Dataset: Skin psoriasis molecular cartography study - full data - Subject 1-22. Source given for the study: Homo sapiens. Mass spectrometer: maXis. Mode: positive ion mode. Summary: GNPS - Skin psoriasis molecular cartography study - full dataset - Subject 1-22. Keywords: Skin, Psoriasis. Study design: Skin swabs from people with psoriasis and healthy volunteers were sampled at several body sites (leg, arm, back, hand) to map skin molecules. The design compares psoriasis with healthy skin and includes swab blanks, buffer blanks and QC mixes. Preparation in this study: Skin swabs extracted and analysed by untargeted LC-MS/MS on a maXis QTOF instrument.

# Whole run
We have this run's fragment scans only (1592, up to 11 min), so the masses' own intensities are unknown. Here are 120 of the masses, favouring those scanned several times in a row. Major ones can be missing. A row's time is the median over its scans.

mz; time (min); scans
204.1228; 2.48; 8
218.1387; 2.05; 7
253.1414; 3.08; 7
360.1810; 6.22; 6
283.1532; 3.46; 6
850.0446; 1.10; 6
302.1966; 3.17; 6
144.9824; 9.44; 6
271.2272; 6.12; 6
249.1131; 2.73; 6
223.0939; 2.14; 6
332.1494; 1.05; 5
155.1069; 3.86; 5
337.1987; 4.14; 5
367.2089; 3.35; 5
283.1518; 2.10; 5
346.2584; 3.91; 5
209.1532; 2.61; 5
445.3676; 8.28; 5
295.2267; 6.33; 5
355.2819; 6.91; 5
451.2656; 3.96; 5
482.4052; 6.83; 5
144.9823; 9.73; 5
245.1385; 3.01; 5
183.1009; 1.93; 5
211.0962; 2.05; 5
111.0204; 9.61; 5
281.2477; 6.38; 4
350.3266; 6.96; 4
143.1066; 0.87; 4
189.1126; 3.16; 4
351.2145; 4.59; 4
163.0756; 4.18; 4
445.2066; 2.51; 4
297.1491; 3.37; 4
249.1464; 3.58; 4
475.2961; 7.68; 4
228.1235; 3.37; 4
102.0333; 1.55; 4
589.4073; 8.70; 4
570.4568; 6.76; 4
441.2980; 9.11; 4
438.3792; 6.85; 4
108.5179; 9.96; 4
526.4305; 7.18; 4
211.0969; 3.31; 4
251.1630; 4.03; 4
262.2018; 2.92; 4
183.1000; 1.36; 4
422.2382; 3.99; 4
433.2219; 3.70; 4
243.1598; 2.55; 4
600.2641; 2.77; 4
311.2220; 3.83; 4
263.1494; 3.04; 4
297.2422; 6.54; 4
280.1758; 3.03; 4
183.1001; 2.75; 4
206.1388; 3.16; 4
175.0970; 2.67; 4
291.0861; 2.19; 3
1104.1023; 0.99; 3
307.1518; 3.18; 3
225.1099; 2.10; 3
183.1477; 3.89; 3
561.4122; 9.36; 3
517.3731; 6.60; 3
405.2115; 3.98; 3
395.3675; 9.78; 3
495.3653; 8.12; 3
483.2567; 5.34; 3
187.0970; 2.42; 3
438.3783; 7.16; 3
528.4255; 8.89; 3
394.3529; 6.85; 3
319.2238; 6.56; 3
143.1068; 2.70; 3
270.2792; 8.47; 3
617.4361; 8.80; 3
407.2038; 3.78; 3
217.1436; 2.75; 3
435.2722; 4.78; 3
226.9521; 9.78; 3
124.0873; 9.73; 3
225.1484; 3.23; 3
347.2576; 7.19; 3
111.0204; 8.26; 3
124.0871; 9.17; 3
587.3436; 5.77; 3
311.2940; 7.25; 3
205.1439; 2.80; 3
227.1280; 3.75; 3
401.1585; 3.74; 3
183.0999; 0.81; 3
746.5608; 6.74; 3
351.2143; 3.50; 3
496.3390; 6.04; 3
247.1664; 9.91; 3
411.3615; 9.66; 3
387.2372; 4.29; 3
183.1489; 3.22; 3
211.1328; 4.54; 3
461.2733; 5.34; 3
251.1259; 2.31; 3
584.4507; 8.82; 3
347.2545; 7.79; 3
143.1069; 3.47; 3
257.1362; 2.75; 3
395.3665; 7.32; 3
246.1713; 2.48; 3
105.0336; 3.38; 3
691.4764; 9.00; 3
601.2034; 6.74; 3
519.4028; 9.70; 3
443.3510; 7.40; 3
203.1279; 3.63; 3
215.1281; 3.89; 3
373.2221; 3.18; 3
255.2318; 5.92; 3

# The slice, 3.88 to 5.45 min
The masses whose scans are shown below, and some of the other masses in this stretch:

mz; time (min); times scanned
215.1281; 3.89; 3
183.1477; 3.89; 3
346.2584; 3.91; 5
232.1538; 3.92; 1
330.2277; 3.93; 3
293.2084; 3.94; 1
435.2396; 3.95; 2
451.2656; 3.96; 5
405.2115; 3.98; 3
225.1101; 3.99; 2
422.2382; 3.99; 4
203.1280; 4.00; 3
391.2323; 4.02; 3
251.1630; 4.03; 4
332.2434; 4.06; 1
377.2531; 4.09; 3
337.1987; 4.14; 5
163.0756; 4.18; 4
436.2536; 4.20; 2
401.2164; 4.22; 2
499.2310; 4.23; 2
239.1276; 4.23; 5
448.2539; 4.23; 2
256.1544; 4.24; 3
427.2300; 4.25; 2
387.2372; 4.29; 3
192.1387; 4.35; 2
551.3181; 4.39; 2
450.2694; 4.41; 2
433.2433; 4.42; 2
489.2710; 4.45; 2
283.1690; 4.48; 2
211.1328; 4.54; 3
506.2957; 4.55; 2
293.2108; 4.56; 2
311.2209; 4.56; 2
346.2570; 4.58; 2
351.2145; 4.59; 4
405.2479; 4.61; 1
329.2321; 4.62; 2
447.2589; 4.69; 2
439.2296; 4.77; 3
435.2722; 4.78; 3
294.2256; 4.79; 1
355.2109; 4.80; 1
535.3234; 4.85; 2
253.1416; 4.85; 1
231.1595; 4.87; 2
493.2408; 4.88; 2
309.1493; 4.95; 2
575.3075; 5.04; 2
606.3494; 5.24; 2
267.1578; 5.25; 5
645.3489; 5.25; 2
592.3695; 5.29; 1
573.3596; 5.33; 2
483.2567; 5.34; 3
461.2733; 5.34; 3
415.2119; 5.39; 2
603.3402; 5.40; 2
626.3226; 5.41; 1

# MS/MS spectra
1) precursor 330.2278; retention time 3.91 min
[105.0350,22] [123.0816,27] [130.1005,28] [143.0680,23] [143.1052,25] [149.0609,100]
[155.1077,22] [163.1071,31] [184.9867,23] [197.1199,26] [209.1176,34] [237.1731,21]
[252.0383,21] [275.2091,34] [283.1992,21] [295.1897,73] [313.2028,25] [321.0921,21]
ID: Best ion formula, uncertain: C17H32NO5+. Much of the strong signal is not assigned to this ion.

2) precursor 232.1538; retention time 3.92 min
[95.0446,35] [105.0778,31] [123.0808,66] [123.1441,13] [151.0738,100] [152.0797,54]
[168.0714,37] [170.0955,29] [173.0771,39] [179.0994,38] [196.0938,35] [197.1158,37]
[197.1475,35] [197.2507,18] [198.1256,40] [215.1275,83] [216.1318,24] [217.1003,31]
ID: Best ion formula, uncertain: C11H22NO4+. Much of the strong signal is not assigned to this ion.

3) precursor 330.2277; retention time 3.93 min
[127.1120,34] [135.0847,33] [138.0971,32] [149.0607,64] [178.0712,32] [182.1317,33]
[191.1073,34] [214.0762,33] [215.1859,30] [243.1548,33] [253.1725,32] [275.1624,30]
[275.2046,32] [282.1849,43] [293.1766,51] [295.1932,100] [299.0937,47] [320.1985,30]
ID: Best ion formula, uncertain: C17H32NO5+. Much of the strong signal is not assigned to this ion.

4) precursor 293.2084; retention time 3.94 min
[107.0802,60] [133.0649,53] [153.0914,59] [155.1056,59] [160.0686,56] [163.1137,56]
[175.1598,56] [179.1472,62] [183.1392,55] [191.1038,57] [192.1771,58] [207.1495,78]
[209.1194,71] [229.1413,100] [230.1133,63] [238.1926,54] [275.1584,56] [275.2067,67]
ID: Best ion formula, uncertain: C18H29O3+. This scan alone may not settle the call. Much of the strong signal is not assigned to this ion.

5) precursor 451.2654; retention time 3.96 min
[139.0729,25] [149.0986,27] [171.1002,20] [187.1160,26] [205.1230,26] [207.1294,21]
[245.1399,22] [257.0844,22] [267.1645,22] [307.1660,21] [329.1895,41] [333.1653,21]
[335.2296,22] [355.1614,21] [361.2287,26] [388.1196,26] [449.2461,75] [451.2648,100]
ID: No formula scored well. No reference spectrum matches.

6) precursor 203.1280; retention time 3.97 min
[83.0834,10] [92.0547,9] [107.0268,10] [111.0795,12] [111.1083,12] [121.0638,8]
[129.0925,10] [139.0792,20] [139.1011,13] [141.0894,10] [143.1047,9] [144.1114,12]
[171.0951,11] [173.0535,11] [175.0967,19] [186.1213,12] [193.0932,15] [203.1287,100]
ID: Best ion formula, uncertain: C10H19O4+.

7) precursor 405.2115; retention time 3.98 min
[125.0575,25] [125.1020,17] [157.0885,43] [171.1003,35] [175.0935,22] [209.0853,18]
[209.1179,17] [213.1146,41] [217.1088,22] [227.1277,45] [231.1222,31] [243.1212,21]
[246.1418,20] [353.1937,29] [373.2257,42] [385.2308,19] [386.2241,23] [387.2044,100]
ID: The ion is C19H33O9+. This scan alone may not settle the call. Much of the strong signal is not assigned to this ion.

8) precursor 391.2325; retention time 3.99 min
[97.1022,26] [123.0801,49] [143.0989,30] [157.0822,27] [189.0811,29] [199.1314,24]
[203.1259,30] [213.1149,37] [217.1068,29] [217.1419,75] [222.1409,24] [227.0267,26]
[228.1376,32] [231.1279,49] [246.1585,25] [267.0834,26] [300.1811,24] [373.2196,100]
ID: By mass alone: 97.1022 C7H13+. No formula scored well. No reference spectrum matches.

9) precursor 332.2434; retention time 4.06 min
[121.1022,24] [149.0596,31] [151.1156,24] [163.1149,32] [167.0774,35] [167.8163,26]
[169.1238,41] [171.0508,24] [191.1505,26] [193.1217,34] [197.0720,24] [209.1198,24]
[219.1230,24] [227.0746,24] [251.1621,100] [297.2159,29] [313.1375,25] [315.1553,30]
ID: By mass alone: 121.1022 C9H13+. No formula scored well. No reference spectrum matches.

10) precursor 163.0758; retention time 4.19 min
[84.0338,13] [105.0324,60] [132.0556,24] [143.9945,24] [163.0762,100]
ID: The ion is C10H11O2+. Possibly formed in the source. Estimated probability 0.98.
Fragment ions: 163.0762: precursor | 132.0556: C9H8O+• | 105.0324: C7H5O+ (C3H6O lost)

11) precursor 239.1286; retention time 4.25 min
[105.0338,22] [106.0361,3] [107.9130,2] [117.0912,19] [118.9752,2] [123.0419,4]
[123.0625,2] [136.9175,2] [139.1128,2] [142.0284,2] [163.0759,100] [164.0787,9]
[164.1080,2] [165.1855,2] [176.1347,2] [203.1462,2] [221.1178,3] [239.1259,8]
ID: C13H19O4+; most likely C13H18O4 as [M+H]+. No structure assigned. Estimated probability 0.96. Likely class: Benzene and substituted derivatives.
Fragment ions: 239.1259: precursor | 163.0759: C10H11O2+ (C3H8O2 lost) | 117.0912: C6H13O2+ (C7H6O2 lost) | 105.0338: C7H5O+ (C6H14O3 lost)

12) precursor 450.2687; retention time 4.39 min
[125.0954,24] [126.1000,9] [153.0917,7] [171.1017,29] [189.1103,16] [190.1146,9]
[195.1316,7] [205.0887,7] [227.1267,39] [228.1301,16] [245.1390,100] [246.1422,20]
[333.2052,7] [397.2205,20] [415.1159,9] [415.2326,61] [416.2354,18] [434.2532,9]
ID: Best ion formula, uncertain: C21H40NO9+.
Fragment ions: 415.2326: C21H35O8+ (H2O + NH3 lost) | 397.2205: C21H33O7+ (2 H2O + NH3 lost) | 333.2052: C20H29O4+ | 245.1390: C12H21O5+ | 227.1267: C12H19O4+ | 171.1017: C9H15O3+ | 153.0917: C9H13O2+ | 125.0954: C8H13O+

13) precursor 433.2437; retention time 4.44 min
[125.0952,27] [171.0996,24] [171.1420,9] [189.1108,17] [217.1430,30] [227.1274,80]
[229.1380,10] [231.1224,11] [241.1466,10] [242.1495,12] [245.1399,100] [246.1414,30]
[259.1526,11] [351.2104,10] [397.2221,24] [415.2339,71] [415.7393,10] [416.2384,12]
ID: Best ion formula, uncertain: C21H37O9+.
Fragment ions: 415.2339: C21H35O8+ (H2O lost) | 397.2221: C21H33O7+ (2 H2O lost) | 259.1526: C13H23O5+ (C8H14O4 lost) | 245.1399: C12H21O5+ (C9H16O4 lost) | 231.1224: C11H19O5+ | 227.1274: C12H19O4+ | 217.1430: C11H21O4+ | 189.1108: C9H17O4+ | 125.0952: C8H13O+

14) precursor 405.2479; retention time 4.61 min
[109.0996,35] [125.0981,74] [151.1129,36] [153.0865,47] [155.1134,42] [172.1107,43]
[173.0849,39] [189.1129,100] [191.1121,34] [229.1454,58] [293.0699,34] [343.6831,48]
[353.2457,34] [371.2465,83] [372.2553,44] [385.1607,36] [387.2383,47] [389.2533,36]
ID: The ion is C20H37O8+. This scan alone may not settle the call. Much of the strong signal is not assigned to this ion.

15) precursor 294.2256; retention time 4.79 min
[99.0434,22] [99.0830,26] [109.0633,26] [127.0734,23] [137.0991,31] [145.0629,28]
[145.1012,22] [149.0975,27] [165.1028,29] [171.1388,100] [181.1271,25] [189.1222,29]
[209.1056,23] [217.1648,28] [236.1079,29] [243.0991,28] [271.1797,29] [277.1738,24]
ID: No formula scored well. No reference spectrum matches.

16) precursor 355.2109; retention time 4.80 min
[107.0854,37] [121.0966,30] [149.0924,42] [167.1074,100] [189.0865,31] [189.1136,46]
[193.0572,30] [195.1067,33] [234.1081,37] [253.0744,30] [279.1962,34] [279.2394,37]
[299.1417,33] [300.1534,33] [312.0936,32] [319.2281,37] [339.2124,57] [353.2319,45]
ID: By mass alone: 121.0966 C4H13N2O2+, 107.0854 C8H11+. No formula scored well. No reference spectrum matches.

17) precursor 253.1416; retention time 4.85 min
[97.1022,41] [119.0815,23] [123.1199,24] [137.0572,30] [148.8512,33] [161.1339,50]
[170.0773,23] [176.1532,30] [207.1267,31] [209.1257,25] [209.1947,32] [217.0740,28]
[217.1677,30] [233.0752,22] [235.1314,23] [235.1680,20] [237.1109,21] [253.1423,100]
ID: Best ion formula, uncertain: C12H22NaO4+. This ion alone may not settle the call. Much of the strong signal is not assigned to this ion.

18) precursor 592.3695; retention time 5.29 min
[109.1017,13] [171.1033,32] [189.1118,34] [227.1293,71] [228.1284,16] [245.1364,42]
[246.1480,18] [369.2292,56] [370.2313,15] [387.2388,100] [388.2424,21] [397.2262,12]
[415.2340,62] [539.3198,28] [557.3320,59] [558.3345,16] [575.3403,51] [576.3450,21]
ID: The ion is C29H54NO11+. Estimated probability 0.96.
Fragment ions: 575.3403: C29H51O11+ (NH3 lost) | 557.3320: C29H49O10+ (H2O + NH3 lost) | 539.3198: C29H47O9+ (2 H2O + NH3 lost) | 415.2340: C21H35O8+ (C8H19NO3 lost) | 387.2388: C20H35O7+ | 369.2292: C20H33O6+ | 246.1480: C15H20NO2+ | 245.1364: C12H21O5+ | 227.1293: C12H19O4+ | 189.1118: C9H17O4+ | 171.1033: C12H13N+• | 109.1017: C8H13+

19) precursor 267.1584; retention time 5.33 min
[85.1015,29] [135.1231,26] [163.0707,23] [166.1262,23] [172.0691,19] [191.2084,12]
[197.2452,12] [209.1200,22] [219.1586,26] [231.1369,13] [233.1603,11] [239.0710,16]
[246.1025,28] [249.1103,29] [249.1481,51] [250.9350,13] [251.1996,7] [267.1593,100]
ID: Best ion formula, uncertain: C15H23O4+. Much of the strong signal is not assigned to this ion.

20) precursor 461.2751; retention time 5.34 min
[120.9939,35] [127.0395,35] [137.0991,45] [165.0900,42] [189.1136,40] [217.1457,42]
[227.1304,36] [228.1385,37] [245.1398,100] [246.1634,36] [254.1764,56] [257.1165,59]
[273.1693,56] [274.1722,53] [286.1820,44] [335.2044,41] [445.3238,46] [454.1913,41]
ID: Best ion formula, uncertain: C23H41O9+. This scan alone may not settle the call. Much of the strong signal is not assigned to this ion.

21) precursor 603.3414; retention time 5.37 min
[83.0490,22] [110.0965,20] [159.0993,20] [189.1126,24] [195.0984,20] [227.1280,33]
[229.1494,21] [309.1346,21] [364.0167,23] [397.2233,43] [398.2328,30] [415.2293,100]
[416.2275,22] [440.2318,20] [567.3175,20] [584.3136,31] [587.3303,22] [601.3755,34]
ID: Best ion formula, uncertain: C30H51O12+. This scan alone may not settle the call.

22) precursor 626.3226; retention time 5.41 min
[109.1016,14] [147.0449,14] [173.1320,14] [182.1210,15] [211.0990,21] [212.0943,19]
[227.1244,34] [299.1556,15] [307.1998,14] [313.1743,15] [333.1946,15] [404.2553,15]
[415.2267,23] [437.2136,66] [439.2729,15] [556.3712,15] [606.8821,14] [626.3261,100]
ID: By mass alone: 173.1320 C13H17+, 109.1016 C8H13+. No formula scored well. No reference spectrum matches.

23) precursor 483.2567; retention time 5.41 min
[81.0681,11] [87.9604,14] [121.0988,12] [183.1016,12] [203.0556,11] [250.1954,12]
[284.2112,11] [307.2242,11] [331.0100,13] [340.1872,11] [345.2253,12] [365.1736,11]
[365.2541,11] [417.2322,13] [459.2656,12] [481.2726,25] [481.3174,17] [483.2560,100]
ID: The ion is C23H40NaO9+. This ion alone may not settle the call.

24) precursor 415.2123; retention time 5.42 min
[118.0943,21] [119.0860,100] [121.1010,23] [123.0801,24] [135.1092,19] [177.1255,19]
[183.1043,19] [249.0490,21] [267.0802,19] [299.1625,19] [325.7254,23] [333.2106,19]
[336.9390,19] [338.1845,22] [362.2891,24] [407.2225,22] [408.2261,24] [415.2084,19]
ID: Best ion formula, uncertain: C24H31O6+. Much of the strong signal is not assigned to this ion.

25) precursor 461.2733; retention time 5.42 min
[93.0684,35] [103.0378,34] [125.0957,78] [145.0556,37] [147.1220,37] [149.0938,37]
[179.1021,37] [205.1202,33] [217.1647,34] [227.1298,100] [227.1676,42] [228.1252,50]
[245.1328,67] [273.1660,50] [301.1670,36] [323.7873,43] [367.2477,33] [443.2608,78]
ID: The ion is C23H41O9+. This scan alone may not settle the call. Much of the strong signal is not assigned to this ion.

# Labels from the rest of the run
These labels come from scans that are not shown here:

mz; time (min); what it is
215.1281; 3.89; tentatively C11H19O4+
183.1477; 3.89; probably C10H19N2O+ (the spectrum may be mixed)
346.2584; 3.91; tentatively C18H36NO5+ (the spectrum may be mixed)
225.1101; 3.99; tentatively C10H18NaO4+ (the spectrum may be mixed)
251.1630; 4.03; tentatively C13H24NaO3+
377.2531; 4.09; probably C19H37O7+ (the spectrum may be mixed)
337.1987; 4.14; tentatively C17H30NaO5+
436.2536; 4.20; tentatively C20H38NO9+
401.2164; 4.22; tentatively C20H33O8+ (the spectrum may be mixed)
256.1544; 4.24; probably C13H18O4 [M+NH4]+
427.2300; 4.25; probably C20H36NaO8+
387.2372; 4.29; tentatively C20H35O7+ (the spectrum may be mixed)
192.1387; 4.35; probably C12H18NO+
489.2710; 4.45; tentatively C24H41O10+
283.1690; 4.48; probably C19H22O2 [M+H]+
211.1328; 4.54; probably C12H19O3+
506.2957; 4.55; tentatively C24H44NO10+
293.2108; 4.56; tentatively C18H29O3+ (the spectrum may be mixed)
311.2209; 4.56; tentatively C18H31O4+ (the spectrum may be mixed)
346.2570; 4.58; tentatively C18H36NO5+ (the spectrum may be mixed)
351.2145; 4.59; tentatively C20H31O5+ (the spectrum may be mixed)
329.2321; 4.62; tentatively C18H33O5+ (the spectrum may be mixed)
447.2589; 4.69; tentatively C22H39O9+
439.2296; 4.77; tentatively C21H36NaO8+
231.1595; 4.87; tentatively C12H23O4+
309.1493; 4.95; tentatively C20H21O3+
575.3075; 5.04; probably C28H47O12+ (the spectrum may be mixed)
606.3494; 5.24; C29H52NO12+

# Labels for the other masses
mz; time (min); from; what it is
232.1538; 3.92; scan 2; tentatively C11H22NO4+ (the spectrum may be mixed)
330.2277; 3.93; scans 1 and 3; tentatively C17H32NO5+ (the spectrum may be mixed)
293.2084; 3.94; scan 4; tentatively C18H29O3+ (the spectrum may be mixed)
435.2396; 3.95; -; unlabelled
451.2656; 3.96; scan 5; unlabelled
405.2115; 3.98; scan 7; probably C19H33O9+ (the spectrum may be mixed)
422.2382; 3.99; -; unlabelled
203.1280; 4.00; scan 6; tentatively C10H19O4+
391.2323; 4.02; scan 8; unlabelled
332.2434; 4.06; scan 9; unlabelled
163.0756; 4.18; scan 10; C10H11O2+
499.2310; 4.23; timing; probably [2M+Na]+ of the molecule that gives 256.1544 (C13H18O4)
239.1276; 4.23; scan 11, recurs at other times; probably C13H18O4 [M+H]+ (perhaps background, or a peak's tail)
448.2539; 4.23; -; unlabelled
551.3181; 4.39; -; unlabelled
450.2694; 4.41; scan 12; tentatively C21H40NO9+
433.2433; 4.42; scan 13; tentatively C21H37O9+
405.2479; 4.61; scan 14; probably C20H37O8+ (the spectrum may be mixed)
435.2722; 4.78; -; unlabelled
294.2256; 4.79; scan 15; unlabelled
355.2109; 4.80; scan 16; unlabelled
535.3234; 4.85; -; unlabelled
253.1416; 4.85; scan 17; tentatively C12H22NaO4+ (the spectrum may be mixed)
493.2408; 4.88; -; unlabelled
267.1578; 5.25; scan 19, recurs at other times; tentatively C15H23O4+ (the spectrum may be mixed) (perhaps background, or a peak's tail)
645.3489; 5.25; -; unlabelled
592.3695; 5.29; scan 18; C29H54NO11+
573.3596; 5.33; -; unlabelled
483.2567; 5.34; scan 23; probably C23H40NaO9+
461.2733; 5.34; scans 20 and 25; tentatively C23H41O9+ (the spectrum may be mixed)
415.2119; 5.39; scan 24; tentatively C24H31O6+ (the spectrum may be mixed)
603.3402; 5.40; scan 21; tentatively C30H51O12+
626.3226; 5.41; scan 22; unlabelled

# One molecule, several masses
- At 4.24 min, 2 masses probably come from one molecule, C13H18O4: 256.1544 [M+NH4]+ and 499.2310 [2M+Na]+.